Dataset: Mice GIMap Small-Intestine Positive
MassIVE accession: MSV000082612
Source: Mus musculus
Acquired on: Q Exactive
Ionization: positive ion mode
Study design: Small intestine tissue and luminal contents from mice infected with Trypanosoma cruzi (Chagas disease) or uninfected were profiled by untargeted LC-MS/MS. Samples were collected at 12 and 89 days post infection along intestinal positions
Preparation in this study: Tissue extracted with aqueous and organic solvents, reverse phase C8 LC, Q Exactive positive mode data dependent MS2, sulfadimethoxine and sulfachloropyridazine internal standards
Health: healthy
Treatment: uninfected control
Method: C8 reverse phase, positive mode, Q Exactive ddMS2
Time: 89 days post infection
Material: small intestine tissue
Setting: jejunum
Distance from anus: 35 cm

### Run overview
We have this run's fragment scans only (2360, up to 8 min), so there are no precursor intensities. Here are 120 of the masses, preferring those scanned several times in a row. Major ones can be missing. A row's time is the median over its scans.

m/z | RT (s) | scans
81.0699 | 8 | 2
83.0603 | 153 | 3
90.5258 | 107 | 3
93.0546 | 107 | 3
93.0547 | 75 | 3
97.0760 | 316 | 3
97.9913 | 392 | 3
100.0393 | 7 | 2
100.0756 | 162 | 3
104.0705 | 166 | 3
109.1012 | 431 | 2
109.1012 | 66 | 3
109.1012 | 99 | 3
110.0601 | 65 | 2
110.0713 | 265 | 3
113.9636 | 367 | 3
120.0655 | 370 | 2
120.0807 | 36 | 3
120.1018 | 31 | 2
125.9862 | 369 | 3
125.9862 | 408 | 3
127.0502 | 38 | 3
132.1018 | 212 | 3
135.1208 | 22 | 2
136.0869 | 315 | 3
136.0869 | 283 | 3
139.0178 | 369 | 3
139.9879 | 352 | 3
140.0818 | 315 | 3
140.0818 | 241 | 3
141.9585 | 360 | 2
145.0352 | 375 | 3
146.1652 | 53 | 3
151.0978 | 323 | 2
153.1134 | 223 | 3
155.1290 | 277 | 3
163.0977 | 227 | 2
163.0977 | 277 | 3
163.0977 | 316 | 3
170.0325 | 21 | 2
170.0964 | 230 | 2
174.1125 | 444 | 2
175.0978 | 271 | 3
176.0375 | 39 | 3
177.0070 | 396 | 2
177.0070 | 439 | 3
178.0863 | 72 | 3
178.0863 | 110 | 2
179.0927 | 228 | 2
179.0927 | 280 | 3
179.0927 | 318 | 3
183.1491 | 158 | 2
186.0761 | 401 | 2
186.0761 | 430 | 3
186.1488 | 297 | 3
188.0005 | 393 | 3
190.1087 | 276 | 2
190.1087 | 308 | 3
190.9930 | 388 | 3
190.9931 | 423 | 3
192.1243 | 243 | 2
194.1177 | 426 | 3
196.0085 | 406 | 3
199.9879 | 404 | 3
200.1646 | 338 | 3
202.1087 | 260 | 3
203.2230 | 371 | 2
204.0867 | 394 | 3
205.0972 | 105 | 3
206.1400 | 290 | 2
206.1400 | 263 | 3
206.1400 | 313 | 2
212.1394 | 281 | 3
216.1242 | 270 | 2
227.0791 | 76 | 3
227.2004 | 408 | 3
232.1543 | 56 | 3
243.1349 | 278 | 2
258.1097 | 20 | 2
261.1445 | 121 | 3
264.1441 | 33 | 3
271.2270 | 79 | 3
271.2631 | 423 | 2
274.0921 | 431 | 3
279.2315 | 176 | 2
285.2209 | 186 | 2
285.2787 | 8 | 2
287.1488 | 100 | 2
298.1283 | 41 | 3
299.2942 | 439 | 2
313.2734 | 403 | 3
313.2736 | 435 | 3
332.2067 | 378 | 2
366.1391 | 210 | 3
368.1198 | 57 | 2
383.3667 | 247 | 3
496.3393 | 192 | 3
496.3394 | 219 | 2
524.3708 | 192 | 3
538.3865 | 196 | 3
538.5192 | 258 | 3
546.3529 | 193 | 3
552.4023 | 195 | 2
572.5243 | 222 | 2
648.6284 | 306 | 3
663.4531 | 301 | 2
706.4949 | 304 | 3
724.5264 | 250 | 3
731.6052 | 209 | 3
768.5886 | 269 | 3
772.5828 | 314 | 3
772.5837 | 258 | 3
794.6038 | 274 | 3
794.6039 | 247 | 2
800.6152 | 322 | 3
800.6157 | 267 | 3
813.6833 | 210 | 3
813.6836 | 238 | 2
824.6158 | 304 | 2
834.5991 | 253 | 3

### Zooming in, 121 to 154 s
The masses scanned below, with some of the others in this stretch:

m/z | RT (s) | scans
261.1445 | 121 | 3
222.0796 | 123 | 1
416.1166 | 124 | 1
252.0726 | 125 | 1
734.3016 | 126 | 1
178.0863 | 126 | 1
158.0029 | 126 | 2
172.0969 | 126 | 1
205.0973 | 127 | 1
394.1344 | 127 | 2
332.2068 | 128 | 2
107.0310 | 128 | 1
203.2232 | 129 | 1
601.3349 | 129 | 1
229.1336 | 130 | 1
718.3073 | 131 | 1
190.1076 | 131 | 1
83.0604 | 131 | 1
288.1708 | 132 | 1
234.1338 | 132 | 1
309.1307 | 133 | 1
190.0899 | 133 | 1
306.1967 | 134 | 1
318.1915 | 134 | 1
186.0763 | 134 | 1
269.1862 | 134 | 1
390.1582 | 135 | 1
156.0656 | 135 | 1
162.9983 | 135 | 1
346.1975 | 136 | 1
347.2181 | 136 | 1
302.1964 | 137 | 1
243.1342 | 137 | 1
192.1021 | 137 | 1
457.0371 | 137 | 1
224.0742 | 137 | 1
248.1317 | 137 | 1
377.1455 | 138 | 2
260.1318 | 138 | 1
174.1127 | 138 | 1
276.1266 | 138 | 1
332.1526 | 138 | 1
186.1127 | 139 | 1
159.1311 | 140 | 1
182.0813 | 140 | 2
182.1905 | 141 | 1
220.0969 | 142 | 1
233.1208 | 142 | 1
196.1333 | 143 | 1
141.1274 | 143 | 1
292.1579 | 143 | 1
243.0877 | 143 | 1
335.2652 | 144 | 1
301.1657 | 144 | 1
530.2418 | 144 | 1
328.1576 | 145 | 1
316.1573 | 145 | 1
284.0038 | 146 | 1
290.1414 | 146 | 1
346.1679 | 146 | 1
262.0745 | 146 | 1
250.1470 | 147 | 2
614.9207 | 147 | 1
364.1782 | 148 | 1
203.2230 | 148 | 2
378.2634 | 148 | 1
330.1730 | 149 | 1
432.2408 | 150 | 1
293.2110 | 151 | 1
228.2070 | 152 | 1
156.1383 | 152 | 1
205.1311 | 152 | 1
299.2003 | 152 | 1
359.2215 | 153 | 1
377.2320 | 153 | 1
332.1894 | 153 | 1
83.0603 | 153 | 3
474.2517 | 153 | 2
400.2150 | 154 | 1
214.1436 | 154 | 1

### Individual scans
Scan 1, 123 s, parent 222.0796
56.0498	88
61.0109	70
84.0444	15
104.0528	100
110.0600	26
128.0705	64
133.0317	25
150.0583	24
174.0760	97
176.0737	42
Likely N-lactoyl-Methionine, CSCCC(NC(=O)C(C)O)C(=O)O (C8H15NO4S, [M+H]+). Likely class: Carboxylic acids and derivatives.
Structure candidates for C8H15NO4S [M+H]+, most likely first: 0.75 N-lactoyl-Methionine, CSCCC(NC(=O)C(C)O)C(=O)O; 0.25 not listed
Peak formulas, by exact mass: 56.0498: C3H6N+; 61.0109: C2H5S+; 84.0444: C4H6NO+; 104.0528: C4H10NS+; 110.0600: C6H8NO+; 128.0705: C6H10NO2+ loss of C2H6O2S; 133.0317: C5H9O2S+ loss of C3H7NO2; 150.0583: C5H12NO2S+ loss of C3H4O2; 174.0760: C7H12NO4+ loss of CH4S; 176.0737: C7H14NO2S+ loss of CH2O2

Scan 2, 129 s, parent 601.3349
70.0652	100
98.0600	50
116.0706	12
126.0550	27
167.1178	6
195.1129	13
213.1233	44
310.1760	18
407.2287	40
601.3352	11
Likely O=C(O)C1CCCN1C(=O)C1CCCN1C(=O)C1CCCN1C(=O)C1CCCN1C(=O)C1CCCN1C(=O)C1CCCN1 or a close isomer (C30H44N6O7, [M+H]+).
Peak formulas, by exact mass: 70.0652: C4H8N+; 98.0600: C5H8NO+; 116.0706: C5H10NO2+; 126.0550: C6H8NO2+; 167.1178: C9H15N2O+; 195.1129: C10H15N2O2+; 213.1233: C10H17N2O3+; 310.1760: C15H24N3O4+; 407.2287: C20H31N4O5+; 601.3352: precursor

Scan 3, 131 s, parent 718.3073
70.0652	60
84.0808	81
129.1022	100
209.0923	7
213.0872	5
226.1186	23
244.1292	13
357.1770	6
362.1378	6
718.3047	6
Tentative composition C29H48N7O12S+.
Peak formulas, by exact mass: 70.0652: C4H8N+; 84.0808: C5H10N+; 129.1022: C6H13N2O+; 209.0923: C10H13N2O3+; 213.0872: C9H13N2O4+; 226.1186: C10H16N3O3+; 244.1292: C10H18N3O4+; 357.1770: C15H25N4O6+; 718.3047: precursor

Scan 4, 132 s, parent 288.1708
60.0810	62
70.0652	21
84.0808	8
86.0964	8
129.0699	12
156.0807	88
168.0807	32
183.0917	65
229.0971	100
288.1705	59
Tentative composition C16H22N3O2+.
Structure candidates for C16H22N3O2 [M]+, most likely first: 0.20 C[N+](C)(C)CC1NC(C(=O)O)Cc2c1[nH]c1ccccc21 (in silico); 0.80 not listed
Peak formulas, by exact mass: 60.0810: C3H10N+; 70.0652: C4H8N+; 84.0808: C5H10N+; 86.0964: C5H12N+; 129.0699: C10H9+; 156.0807: C11H10N+; 168.0807: C12H10N+; 183.0917: C12H11N2+; 229.0971: C13H13N2O2+ loss of C3H9N; 288.1705: precursor

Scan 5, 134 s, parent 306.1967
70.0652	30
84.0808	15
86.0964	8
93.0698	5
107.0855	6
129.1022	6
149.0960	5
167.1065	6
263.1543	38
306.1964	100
Fragments with one fitting formula: 129.1022 C6H13N2O+, 107.0855 C8H11+, 93.0698 C7H9+, 86.0964 C5H12N+, 84.0808 C5H10N+, 70.0652 C4H8N+. Often a marker: 86.0964 (leucine or isoleucine immonium), 84.0808 (lysine or pipecolate immonium), 70.0652 (proline immonium); isomers are possible. Candidate ion formulas, none certain: C20H24N3+ 0.21. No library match.

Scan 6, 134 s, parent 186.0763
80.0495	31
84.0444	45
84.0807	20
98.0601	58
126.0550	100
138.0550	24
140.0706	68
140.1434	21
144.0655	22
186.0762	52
Ion formula C8H12NO4+; adduct and structure open.
Structure candidates, most likely first: 0.08 CC(=O)NC1C2OCC(O2)C(O)C1O as [M+H-H2O]+; 0.03 N-Acetyl-D-Mannosamine, CC(=O)NC(C=O)C(O)C(O)C(O)CO as [M+H-2H2O]+; 0.89 not listed
Peak formulas, by exact mass: 80.0495: C5H6N+; 84.0444: C4H6NO+; 84.0807: C5H10N+; 98.0601: C5H8NO+ loss of C3H4O3; 126.0550: C6H8NO2+ loss of C2H4O2; 138.0550: C7H8NO2+ loss of CH4O2; 140.0706: C7H10NO2+ loss of CH2O2; 144.0655: C6H10NO3+ loss of C2H2O; 186.0762: precursor

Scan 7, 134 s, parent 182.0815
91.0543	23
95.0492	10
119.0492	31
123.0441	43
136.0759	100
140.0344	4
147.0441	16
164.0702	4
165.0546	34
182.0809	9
Neutral formula C9H11NO3 ([M+H]+); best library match Tyrosine, SMILES NC(Cc1ccc(O)cc1)C(=O)O. (Carboxylic acids and derivatives).
Peak formulas, by exact mass: 91.0543: C7H7+ loss of C2H5NO3; 95.0492: C6H7O+ loss of C3H5NO2; 119.0492: C8H7O+ loss of CH5NO2; 123.0441: C7H7O2+ loss of C2H5NO; 136.0759: C8H10NO+ loss of CH2O2; 147.0441: C9H7O2+ loss of H2O + NH3; 165.0546: C9H9O3+ loss of NH3; 182.0809: precursor

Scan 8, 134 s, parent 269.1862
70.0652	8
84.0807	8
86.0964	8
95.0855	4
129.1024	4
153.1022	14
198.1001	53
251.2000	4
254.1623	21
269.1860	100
Tentative composition C14H25N2O3+. This spectrum alone may not be enough to confirm it.
Peak formulas, by exact mass: 70.0652: C4H8N+; 84.0807: C5H10N+; 86.0964: C5H12N+; 95.0855: C7H11+; 129.1024: C6H13N2O+; 153.1022: C8H13N2O+; 198.1001: C9H14N2O3+•; 254.1623: C13H22N2O3+•; 269.1860: precursor

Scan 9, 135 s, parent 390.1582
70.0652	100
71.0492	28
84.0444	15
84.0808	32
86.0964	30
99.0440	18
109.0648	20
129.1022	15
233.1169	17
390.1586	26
Candidate ion formulas, none certain: C17H28NO7S+ 0.56. If right, neutral C17H27NO7S, [M+H]+. If C17H28NO7S+: fragments: 233.1169 C14H17O3+, 109.0648 C7H9O+, 99.0440 C5H7O2+, 86.0964 C5H12N+, 84.0808 C5H10N+, 84.0444 C4H6NO+, 71.0492 C4H7O+, 70.0652 C4H8N+. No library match.

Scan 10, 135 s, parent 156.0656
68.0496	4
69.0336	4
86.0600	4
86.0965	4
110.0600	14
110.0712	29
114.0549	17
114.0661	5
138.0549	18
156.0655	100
Ion formula C7H10NO3+; adduct and structure open.
Peak formulas, by exact mass: 68.0496: C4H6N+ loss of C3H4O3; 69.0336: C4H5O+ loss of C3H5NO2; 86.0600: C4H8NO+ loss of C3H2O2; 110.0600: C6H8NO+ loss of CH2O2; 114.0549: C5H8NO2+ loss of C2H2O; 138.0549: C7H8NO2+ loss of H2O; 156.0655: precursor

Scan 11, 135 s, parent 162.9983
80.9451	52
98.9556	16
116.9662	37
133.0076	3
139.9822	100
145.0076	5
Likely inorganic or metal-containing ion. A better scan would help confirm this.

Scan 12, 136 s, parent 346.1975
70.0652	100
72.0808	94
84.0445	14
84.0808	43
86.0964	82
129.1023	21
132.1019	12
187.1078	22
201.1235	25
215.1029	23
Tentative composition C15H28N3O6+.
Peak formulas, by exact mass: 70.0652: C4H8N+; 72.0808: C4H10N+; 84.0445: C4H6NO+; 84.0808: C5H10N+; 86.0964: C5H12N+; 129.1023: C6H13N2O+; 132.1019: C6H14NO2+; 187.1078: C8H15N2O3+; 201.1235: C9H17N2O3+; 215.1029: C9H15N2O4+

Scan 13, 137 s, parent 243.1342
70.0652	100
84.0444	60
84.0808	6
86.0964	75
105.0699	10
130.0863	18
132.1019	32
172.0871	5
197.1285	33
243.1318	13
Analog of Pyroglutamylvaline (CC(C)C(NC(=O)C1CCC(=O)N1)C(=O)O); mass difference +14.0157, +CH2. So [M+H]+ of C11H18N2O4. The link is tentative.
Peak formulas, by exact mass: 70.0652: C4H8N+; 84.0444: C4H6NO+; 84.0808: C5H10N+; 86.0964: C5H12N+; 130.0863: C6H12NO2+; 132.1019: C6H14NO2+; 197.1285: C10H17N2O2+ loss of CH2O2; 243.1318: precursor

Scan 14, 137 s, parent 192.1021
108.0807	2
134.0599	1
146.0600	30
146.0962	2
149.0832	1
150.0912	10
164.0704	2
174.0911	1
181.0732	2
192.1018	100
Ion formula C11H14NO2+; adduct and structure open.
Peak formulas, by exact mass: 108.0807: C7H10N+ loss of C4H4O2; 134.0599: C8H8NO+ loss of C3H6O; 146.0600: C9H8NO+ loss of C2H6O; 146.0962: C10H12N+ loss of CH2O2; 150.0912: C9H12NO+ loss of C2H2O; 164.0704: C9H10NO2+ loss of C2H4; 192.1018: precursor

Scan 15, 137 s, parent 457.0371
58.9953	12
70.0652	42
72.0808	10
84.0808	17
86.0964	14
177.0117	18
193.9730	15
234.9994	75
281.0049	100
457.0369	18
C17H17N2O9S2+; most likely C17H16N2O9S2 as [M+H]+. No structure assigned. Likely class: Carboxylic acids and derivatives.
Peak formulas, by exact mass: 58.9953: C2H3S+; 70.0652: C4H8N+; 72.0808: C4H10N+; 84.0808: C5H10N+; 177.0117: C8H5N2OS+; 281.0049: C11H9N2O3S2+; 457.0369: precursor

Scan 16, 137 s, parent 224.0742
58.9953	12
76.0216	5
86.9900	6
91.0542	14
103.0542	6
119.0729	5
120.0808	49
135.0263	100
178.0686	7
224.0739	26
[M+H]+ of C11H13NO2S; best candidate, uncertain: 2-benzyl-1,3-thiazolidine-4-carboxylic acid, O=C(O)C1CSC(Cc2ccccc2)N1. Likely class: Carboxylic acids and derivatives.
Structure candidates for C11H13NO2S [M+H]+, most likely first: 0.67 2-benzyl-1,3-thiazolidine-4-carboxylic acid, O=C(O)C1CSC(Cc2ccccc2)N1; 0.04 2-(4-methylphenyl)-1,3-thiazolidine-4-carboxylic acid, Cc1ccc(C2NC(C(=O)O)CS2)cc1; 0.29 not listed
Peak formulas, by exact mass: 58.9953: C2H3S+; 76.0216: C2H6NS+; 86.9900: C3H3OS+; 91.0542: C7H7+; 103.0542: C8H7+; 120.0808: C8H10N+; 135.0263: C8H7S+ loss of C3H7NO2; 178.0686: C10H12NS+ loss of CH2O2; 224.0739: precursor

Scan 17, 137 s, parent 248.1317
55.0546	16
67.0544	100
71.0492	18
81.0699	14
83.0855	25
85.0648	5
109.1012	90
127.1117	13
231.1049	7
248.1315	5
Tentative composition C11H22NO3S+. Likely class: Carboxylic acids and derivatives.
Peak formulas, by exact mass: 55.0546: C4H7+; 67.0544: C5H7+; 71.0492: C4H7O+; 81.0699: C6H9+; 83.0855: C6H11+; 85.0648: C5H9O+; 109.1012: C8H13+; 127.1117: C8H15O+; 231.1049: C11H19O3S+ loss of NH3; 248.1315: precursor

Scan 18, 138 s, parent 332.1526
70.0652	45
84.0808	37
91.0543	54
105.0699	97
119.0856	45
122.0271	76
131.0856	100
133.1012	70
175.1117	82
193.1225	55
C15H26NO5S+; most likely C15H25NO5S as [M+H]+. No structure assigned.
Peak formulas, by exact mass: 70.0652: C4H8N+; 84.0808: C5H10N+; 91.0543: C7H7+; 105.0699: C8H9+; 119.0856: C9H11+; 122.0271: C3H8NO2S+; 131.0856: C10H11+; 133.1012: C10H13+; 175.1117: C12H15O+; 193.1225: C12H17O2+

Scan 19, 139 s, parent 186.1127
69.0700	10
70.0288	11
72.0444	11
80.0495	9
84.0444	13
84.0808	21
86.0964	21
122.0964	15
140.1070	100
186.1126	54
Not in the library, but it fragments like 2-methyl-2-(piperidin-1-yl)propanoic acid (CC(C)(C(=O)O)N1CCCCC1) offset by +13.9793 = +O -H2. Likely C9H15NO3, observed as [M+H]+. The link is tentative.
Peak formulas, by exact mass: 69.0700: C5H9+; 70.0288: C3H4NO+; 72.0444: C3H6NO+; 84.0444: C4H6NO+; 84.0808: C5H10N+; 86.0964: C5H12N+; 140.1070: C8H14NO+ loss of CH2O2; 186.1126: precursor

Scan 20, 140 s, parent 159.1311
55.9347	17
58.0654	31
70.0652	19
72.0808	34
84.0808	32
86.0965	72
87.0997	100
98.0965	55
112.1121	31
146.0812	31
No confident formula. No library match.

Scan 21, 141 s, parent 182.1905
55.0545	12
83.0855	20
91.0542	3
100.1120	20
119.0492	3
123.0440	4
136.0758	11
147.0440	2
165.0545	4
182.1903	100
Ion formula C12H24N+; adduct and structure open. Likely class: Organonitrogen compounds.
Peak formulas, by exact mass: 55.0545: C4H7+; 83.0855: C6H11+ loss of C6H13N; 100.1120: C6H14N+ loss of C6H10; 182.1903: precursor

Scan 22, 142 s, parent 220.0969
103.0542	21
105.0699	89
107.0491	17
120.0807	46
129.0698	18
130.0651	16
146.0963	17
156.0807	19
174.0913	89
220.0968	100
Ion formula C12H14NO3+; adduct and structure open. Likely class: Carboxylic acids and derivatives.
Peak formulas, by exact mass: 103.0542: C8H7+; 105.0699: C8H9+; 107.0491: C7H7O+; 120.0807: C8H10N+; 129.0698: C10H9+ loss of C2H5NO3; 130.0651: C9H8N+ loss of C3H6O3; 146.0963: C10H12N+ loss of C2H2O3; 156.0807: C11H10N+ loss of CH2O2 + H2O; 174.0913: C11H12NO+ loss of CH2O2; 220.0968: precursor

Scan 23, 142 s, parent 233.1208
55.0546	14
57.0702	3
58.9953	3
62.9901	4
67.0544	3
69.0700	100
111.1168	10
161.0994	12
Tentative composition C11H21O3S+.
Peak formulas, by exact mass: 55.0546: C4H7+; 62.9901: CH3OS+; 69.0700: C5H9+; 111.1168: C8H15+; 161.0994: C8H17OS+ loss of C3H4O2

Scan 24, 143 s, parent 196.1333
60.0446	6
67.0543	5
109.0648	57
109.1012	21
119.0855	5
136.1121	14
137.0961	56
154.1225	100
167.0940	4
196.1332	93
Ion formula C11H18NO2+; adduct and structure open.
Peak formulas, by exact mass: 60.0446: C2H6NO+; 67.0543: C5H7+; 109.0648: C7H9O+ loss of C4H9NO; 109.1012: C8H13+ loss of C3H5NO2; 119.0855: C9H11+ loss of C2H7NO2; 136.1121: C9H14N+ loss of C2H4O2; 137.0961: C9H13O+ loss of C2H5NO; 154.1225: C9H16NO+ loss of C2H2O; 196.1332: precursor

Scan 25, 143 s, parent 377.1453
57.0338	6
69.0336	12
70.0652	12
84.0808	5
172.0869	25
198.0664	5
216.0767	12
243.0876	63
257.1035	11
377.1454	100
Formula C17H20N4O6, ion [M+H]+. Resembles Riboflavin (Cc1cc2nc3c(=O)[nH]c(=O)nc-3n(CC(O)C(O)C(O)CO)c2cc1C) but not peak for peak; possibly an isomer. Compound class: Organoheterocyclic compounds > Pteridines and derivatives.
Peak formulas, by exact mass: 57.0338: C3H5O+; 69.0336: C4H5O+; 172.0869: C10H10N3+; 198.0664: C11H8N3O+; 216.0767: C11H10N3O2+; 243.0876: C12H11N4O2+; 377.1454: precursor

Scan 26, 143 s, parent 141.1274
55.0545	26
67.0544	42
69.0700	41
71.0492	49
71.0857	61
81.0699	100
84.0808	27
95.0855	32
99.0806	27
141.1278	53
Precursor loses C3H6 to 99.0806, C2H6O to 95.0855. Fragments with one fitting formula: 99.0806 C6H11O+, 95.0855 C7H11+, 84.0808 C5H10N+, 81.0699 C6H9+, 71.0857 C5H11+, 71.0492 C4H7O+, 69.0700 C5H9+, 67.0544 C5H7+, 55.0545 C4H7+. Often a marker: 84.0808 (lysine or pipecolate immonium); isomers are possible. No confident formula. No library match.

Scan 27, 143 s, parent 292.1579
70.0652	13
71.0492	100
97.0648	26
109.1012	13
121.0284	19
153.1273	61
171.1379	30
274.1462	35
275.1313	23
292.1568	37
C13H26NO4S+; most likely C13H25NO4S as [M+H]+. No structure assigned. Likely class: Carboxylic acids and derivatives.
Peak formulas, by exact mass: 70.0652: C4H8N+; 71.0492: C4H7O+; 97.0648: C6H9O+; 109.1012: C8H13+; 121.0284: C7H5O2+; 153.1273: C10H17O+; 171.1379: C10H19O2+; 274.1462: C13H24NO3S+ loss of H2O; 275.1313: C13H23O4S+ loss of NH3; 292.1568: precursor

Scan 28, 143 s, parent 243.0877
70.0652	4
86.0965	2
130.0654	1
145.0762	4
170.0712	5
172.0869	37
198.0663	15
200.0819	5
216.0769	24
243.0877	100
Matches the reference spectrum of lumichrome. Formula C12H10N4O2, ion [M+H]+, structure Cc1cc2nc3[nH]c(=O)[nH]c(=O)c3nc2cc1C. Belongs to Organoheterocyclic compounds > Pteridines and derivatives.
Peak formulas, by exact mass: 130.0654: C9H8N+; 145.0762: C9H9N2+ loss of C3H2N2O2; 170.0712: C10H8N3+ loss of C2H3NO2; 172.0869: C10H10N3+ loss of C2HNO2; 198.0663: C11H8N3O+ loss of CH3NO; 200.0819: C11H10N3O+ loss of HNCO; 216.0769: C11H10N3O2+ loss of HCN; 243.0877: precursor

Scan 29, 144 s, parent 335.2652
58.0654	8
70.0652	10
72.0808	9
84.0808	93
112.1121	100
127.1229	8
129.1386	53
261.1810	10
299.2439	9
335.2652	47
C15H35N4O4+; most likely C15H34N4O4 as [M+H]+. No structure assigned.
Structure candidates for C15H34N4O4 [M+H]+, most likely first: 0.06 NCCCNCCCCNCCCNC1OCC(O)C(O)C1O (in silico); 0.06 NCCCNCCCCNCCCNC1OC(CO)C(O)C1O (in silico); 0.88 not listed
Peak formulas, by exact mass: 58.0654: C3H8N+; 70.0652: C4H8N+; 72.0808: C4H10N+; 84.0808: C5H10N+; 112.1121: C7H14N+; 127.1229: C7H15N2+; 129.1386: C7H17N2+; 261.1810: C12H25N2O4+ loss of C3H10N2; 299.2439: C15H31N4O2+ loss of 2 H2O; 335.2652: precursor

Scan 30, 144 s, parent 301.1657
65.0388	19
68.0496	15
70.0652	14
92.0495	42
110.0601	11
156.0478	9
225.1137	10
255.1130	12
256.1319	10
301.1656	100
C16H21N4O2+; most likely C16H20N4O2 as [M+H]+. No structure assigned.
Structure candidates for C16H20N4O2 [M+H]+, most likely first: 0.40 Disperse Black 9, Nc1ccc(N=Nc2ccc(N(CCO)CCO)cc2)cc1; 0.60 not listed
Peak formulas, by exact mass: 65.0388: C5H5+; 68.0496: C4H6N+; 70.0652: C4H8N+; 92.0495: C6H6N+; 110.0601: C6H8NO+; 225.1137: C13H13N4+ loss of C3H8O2; 255.1130: C15H15N2O2+ loss of CH6N2; 256.1319: C14H16N4O+•; 301.1656: precursor

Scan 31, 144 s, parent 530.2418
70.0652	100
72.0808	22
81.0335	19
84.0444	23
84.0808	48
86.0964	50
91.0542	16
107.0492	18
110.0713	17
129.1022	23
Fragments with one fitting formula: 129.1022 C6H13N2O+, 110.0713 C5H8N3+, 107.0492 C7H7O+, 91.0542 C7H7+, 86.0964 C5H12N+, 84.0808 C5H10N+, 84.0444 C4H6NO+, 81.0335 C5H5O+, 72.0808 C4H10N+, 70.0652 C4H8N+. Often a marker: 110.0713 (histidine immonium), 91.0542 (benzyl or tropylium), 86.0964 (leucine or isoleucine immonium); isomers are possible. No confident formula. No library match.

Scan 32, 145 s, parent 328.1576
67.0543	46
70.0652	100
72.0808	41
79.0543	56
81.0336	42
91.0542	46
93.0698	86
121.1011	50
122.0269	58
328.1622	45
Ion formula C16H26NO4S+; adduct and structure open.
Peak formulas, by exact mass: 67.0543: C5H7+; 70.0652: C4H8N+; 72.0808: C4H10N+; 79.0543: C6H7+; 81.0336: C5H5O+; 91.0542: C7H7+; 93.0698: C7H9+; 121.1011: C9H13+; 122.0269: C3H8NO2S+

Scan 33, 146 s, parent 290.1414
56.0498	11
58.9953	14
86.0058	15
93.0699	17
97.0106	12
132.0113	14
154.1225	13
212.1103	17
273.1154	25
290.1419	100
C13H24NO4S+; most likely C13H23NO4S as [M+H]+. No structure assigned. Likely class: Carboxylic acids and derivatives.
Structure candidates for C13H23NO4S [M+H]+, most likely first: 0.19 COC(=O)CCCCCCCC1NC(C(=O)O)CS1 (in silico); 0.81 not listed
Peak formulas, by exact mass: 56.0498: C3H6N+; 58.9953: C2H3S+; 86.0058: C3H4NS+; 93.0699: C7H9+; 97.0106: C5H5S+; 132.0113: C4H6NO2S+; 154.1225: C9H16NO+; 212.1103: C11H18NOS+ loss of C2H6O3; 273.1154: C13H21O4S+ loss of NH3; 290.1419: precursor

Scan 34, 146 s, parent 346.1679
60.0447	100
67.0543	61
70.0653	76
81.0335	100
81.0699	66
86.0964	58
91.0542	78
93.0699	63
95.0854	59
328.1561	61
Tentative composition C16H28NO5S+.
Peak formulas, by exact mass: 60.0447: C2H6NO+; 67.0543: C5H7+; 70.0653: C4H8N+; 81.0335: C5H5O+; 81.0699: C6H9+; 86.0964: C5H12N+; 91.0542: C7H7+; 93.0699: C7H9+; 95.0854: C7H11+

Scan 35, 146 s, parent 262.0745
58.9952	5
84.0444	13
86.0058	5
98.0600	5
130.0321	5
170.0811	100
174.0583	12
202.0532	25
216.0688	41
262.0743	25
Ion formula C10H16NO5S+; adduct and structure open. Likely class: Carboxylic acids and derivatives.
Structure candidates for C10H17NO6S [M+H-H2O]+, most likely first: 0.06 O=C(O)CCCC(NC(CCS)C(=O)O)C(=O)O; 0.04 CSCCC(NC(CCC(=O)O)C(=O)O)C(=O)O; 0.90 not listed
Peak formulas, by exact mass: 58.9952: C2H3S+; 84.0444: C4H6NO+; 86.0058: C3H4NS+; 98.0600: C5H8NO+; 130.0321: C5H8NOS+; 170.0811: C8H12NO3+ loss of C2H4O2S; 174.0583: C7H12NO2S+ loss of C3H4O3; 202.0532: C8H12NO3S+ loss of C2H4O2; 216.0688: C9H14NO3S+ loss of CH2O2; 262.0743: precursor

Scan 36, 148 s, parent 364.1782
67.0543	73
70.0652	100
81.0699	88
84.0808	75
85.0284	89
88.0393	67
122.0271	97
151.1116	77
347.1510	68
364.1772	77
C16H30NO6S+; most likely C16H29NO6S as [M+H]+. No structure assigned. A better scan would help confirm this.
Structure candidates for C16H29NO6S [M+H]+, most likely first: 0.12 CCCCCC(=O)CCC(=O)CCCCC(=O)NCCS(=O)(=O)O (in silico); 0.03 CCCCCC(=O)CCCC(=O)CCCC(=O)NCCS(=O)(=O)O (in silico); 0.85 not listed
Peak formulas, by exact mass: 67.0543: C5H7+; 70.0652: C4H8N+; 81.0699: C6H9+; 84.0808: C5H10N+; 85.0284: C4H5O2+; 88.0393: C3H6NO2+; 122.0271: C3H8NO2S+; 151.1116: C10H15O+; 347.1510: C16H27O6S+ loss of NH3; 364.1772: precursor

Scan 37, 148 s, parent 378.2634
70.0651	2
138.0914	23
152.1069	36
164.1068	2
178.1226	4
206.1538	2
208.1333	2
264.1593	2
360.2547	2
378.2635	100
The ion is best explained as C22H36NO4+.
Peak formulas, by exact mass: 70.0651: C4H8N+; 138.0914: C8H12NO+; 152.1069: C9H14NO+; 164.1068: C10H14NO+; 178.1226: C11H16NO+; 206.1538: C13H20NO+; 208.1333: C12H18NO2+; 264.1593: C15H22NO3+; 360.2547: C22H34NO3+ loss of H2O; 378.2635: precursor

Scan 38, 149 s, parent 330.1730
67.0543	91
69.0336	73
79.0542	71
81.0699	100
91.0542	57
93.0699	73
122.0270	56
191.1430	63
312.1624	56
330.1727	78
Ion formula C16H28NO4S+; adduct and structure open.
Peak formulas, by exact mass: 67.0543: C5H7+; 69.0336: C4H5O+; 79.0542: C6H7+; 81.0699: C6H9+; 91.0542: C7H7+; 93.0699: C7H9+; 122.0270: C3H8NO2S+; 191.1430: C13H19O+; 312.1624: C16H26NO3S+ loss of H2O; 330.1727: precursor

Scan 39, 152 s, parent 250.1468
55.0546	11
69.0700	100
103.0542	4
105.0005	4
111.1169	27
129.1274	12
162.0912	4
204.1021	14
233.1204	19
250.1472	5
Ion formula C11H24NO3S+; adduct and structure open. Likely class: Carboxylic acids and derivatives.
Peak formulas, by exact mass: 55.0546: C4H7+; 69.0700: C5H9+; 103.0542: C8H7+; 105.0005: C3H5O2S+; 111.1169: C8H15+; 129.1274: C8H17O+; 233.1204: C11H21O3S+ loss of NH3; 250.1472: precursor

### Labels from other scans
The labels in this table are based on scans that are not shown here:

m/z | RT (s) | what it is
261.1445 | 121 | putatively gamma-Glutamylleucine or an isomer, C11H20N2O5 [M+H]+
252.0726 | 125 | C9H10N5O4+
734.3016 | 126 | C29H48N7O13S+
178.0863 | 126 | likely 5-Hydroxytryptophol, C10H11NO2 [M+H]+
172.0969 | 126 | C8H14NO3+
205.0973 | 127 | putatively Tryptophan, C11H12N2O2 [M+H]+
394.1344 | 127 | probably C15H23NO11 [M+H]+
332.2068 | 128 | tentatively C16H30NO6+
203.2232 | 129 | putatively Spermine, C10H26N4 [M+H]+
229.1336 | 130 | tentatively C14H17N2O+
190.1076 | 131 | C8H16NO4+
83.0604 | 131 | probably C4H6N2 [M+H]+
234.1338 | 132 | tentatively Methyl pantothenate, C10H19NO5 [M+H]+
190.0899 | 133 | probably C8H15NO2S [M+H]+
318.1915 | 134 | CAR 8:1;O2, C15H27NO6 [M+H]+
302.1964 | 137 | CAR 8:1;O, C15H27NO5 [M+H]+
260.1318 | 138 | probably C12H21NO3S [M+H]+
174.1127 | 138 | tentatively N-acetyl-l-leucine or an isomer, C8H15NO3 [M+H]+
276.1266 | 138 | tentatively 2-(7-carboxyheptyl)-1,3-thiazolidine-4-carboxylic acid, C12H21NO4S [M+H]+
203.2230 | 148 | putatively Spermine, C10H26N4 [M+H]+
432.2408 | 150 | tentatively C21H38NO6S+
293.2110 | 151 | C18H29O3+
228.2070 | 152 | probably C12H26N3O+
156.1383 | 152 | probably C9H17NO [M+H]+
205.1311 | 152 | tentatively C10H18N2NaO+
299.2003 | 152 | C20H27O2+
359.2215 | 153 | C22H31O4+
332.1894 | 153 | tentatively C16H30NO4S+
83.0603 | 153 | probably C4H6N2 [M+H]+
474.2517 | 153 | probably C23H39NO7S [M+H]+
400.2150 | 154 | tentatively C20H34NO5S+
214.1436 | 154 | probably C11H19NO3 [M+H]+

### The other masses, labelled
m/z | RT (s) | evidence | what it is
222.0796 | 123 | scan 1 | likely N-lactoyl-Methionine, C8H15NO4S [M+H]+
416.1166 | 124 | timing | probably [M+Na]+ of the molecule that gives 394.1344 (C15H23NO11)
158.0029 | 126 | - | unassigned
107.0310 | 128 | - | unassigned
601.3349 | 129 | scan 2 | likely O=C(O)C1CCCN1C(=O)C1CCCN1C(=O)C1CCCN1C(=O)C1CCCN1C(=O)C1CCCN1C(=O)C1CCCN1 or an isomer, C30H44N6O7 [M+H]+, usually a lab contaminant
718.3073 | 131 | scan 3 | tentatively C29H48N7O12S+
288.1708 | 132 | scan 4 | tentatively C16H22N3O2+
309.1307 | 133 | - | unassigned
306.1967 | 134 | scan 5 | unassigned
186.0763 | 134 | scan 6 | C8H12NO4+
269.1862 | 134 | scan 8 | tentatively C14H25N2O3+
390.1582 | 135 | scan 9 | unassigned
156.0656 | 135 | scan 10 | C7H10NO3+
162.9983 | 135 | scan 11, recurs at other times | probably an inorganic or metal-containing ion (perhaps background, or a peak's tail)
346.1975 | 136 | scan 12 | tentatively C15H28N3O6+
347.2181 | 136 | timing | probably [2M+H]+ of the molecule that gives 174.1127 (tentatively N-acetyl-l-leucine or an isomer)
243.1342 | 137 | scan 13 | probably C11H18N2O4 [M+H]+
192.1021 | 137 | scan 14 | C11H14NO2+
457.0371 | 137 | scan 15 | probably C17H16N2O9S2 [M+H]+
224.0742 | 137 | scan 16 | tentatively 2-benzyl-1,3-thiazolidine-4-carboxylic acid, C11H13NO2S [M+H]+
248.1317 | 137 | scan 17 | tentatively C11H22NO3S+
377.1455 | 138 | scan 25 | tentatively Riboflavin or an isomer, C17H20N4O6 [M+H]+
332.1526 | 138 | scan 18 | probably C15H25NO5S [M+H]+
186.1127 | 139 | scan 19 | probably C9H15NO3 [M+H]+
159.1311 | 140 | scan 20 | unassigned
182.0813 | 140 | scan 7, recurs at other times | putatively Tyrosine, C9H11NO3 [M+H]+ (perhaps background, or a peak's tail)
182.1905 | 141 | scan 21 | C12H24N+
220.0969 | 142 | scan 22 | C12H14NO3+
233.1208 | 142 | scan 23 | tentatively C11H21O3S+
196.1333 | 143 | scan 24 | C11H18NO2+
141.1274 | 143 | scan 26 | unassigned
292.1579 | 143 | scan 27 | probably C13H25NO4S [M+H]+
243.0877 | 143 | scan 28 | putatively lumichrome, C12H10N4O2 [M+H]+
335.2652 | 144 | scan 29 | probably C15H34N4O4 [M+H]+
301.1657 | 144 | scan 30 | probably C16H20N4O2 [M+H]+
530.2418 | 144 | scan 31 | unassigned
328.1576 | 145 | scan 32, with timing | probably [M+H-2H2O]+ of the molecule that gives 364.1782 (C16H29NO6S)
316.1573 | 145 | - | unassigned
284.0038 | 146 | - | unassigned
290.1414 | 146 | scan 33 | probably C13H23NO4S [M+H]+
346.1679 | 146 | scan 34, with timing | probably [M+H-H2O]+ of the molecule that gives 364.1782 (C16H29NO6S)
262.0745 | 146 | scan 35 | C10H16NO5S+
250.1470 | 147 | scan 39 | C11H24NO3S+
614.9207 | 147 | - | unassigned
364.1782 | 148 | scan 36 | probably C16H29NO6S [M+H]+
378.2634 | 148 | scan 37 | C22H36NO4+
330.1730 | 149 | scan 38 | C16H28NO4S+
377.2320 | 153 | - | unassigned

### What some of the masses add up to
- At 127 s, 2 masses probably come from one molecule, C15H23NO11: 394.1344 [M+H]+ and 416.1166 [M+Na]+.
- At 138 s, 2 masses probably come from one molecule, tentatively N-acetyl-l-leucine or an isomer (C8H15NO3): 174.1127 [M+H]+ and 347.2181 [2M+H]+.
- At 148 s, 3 masses probably come from one molecule, C16H29NO6S: 364.1782 [M+H]+, 346.1679 [M+H-H2O]+ and 328.1576 [M+H-2H2O]+.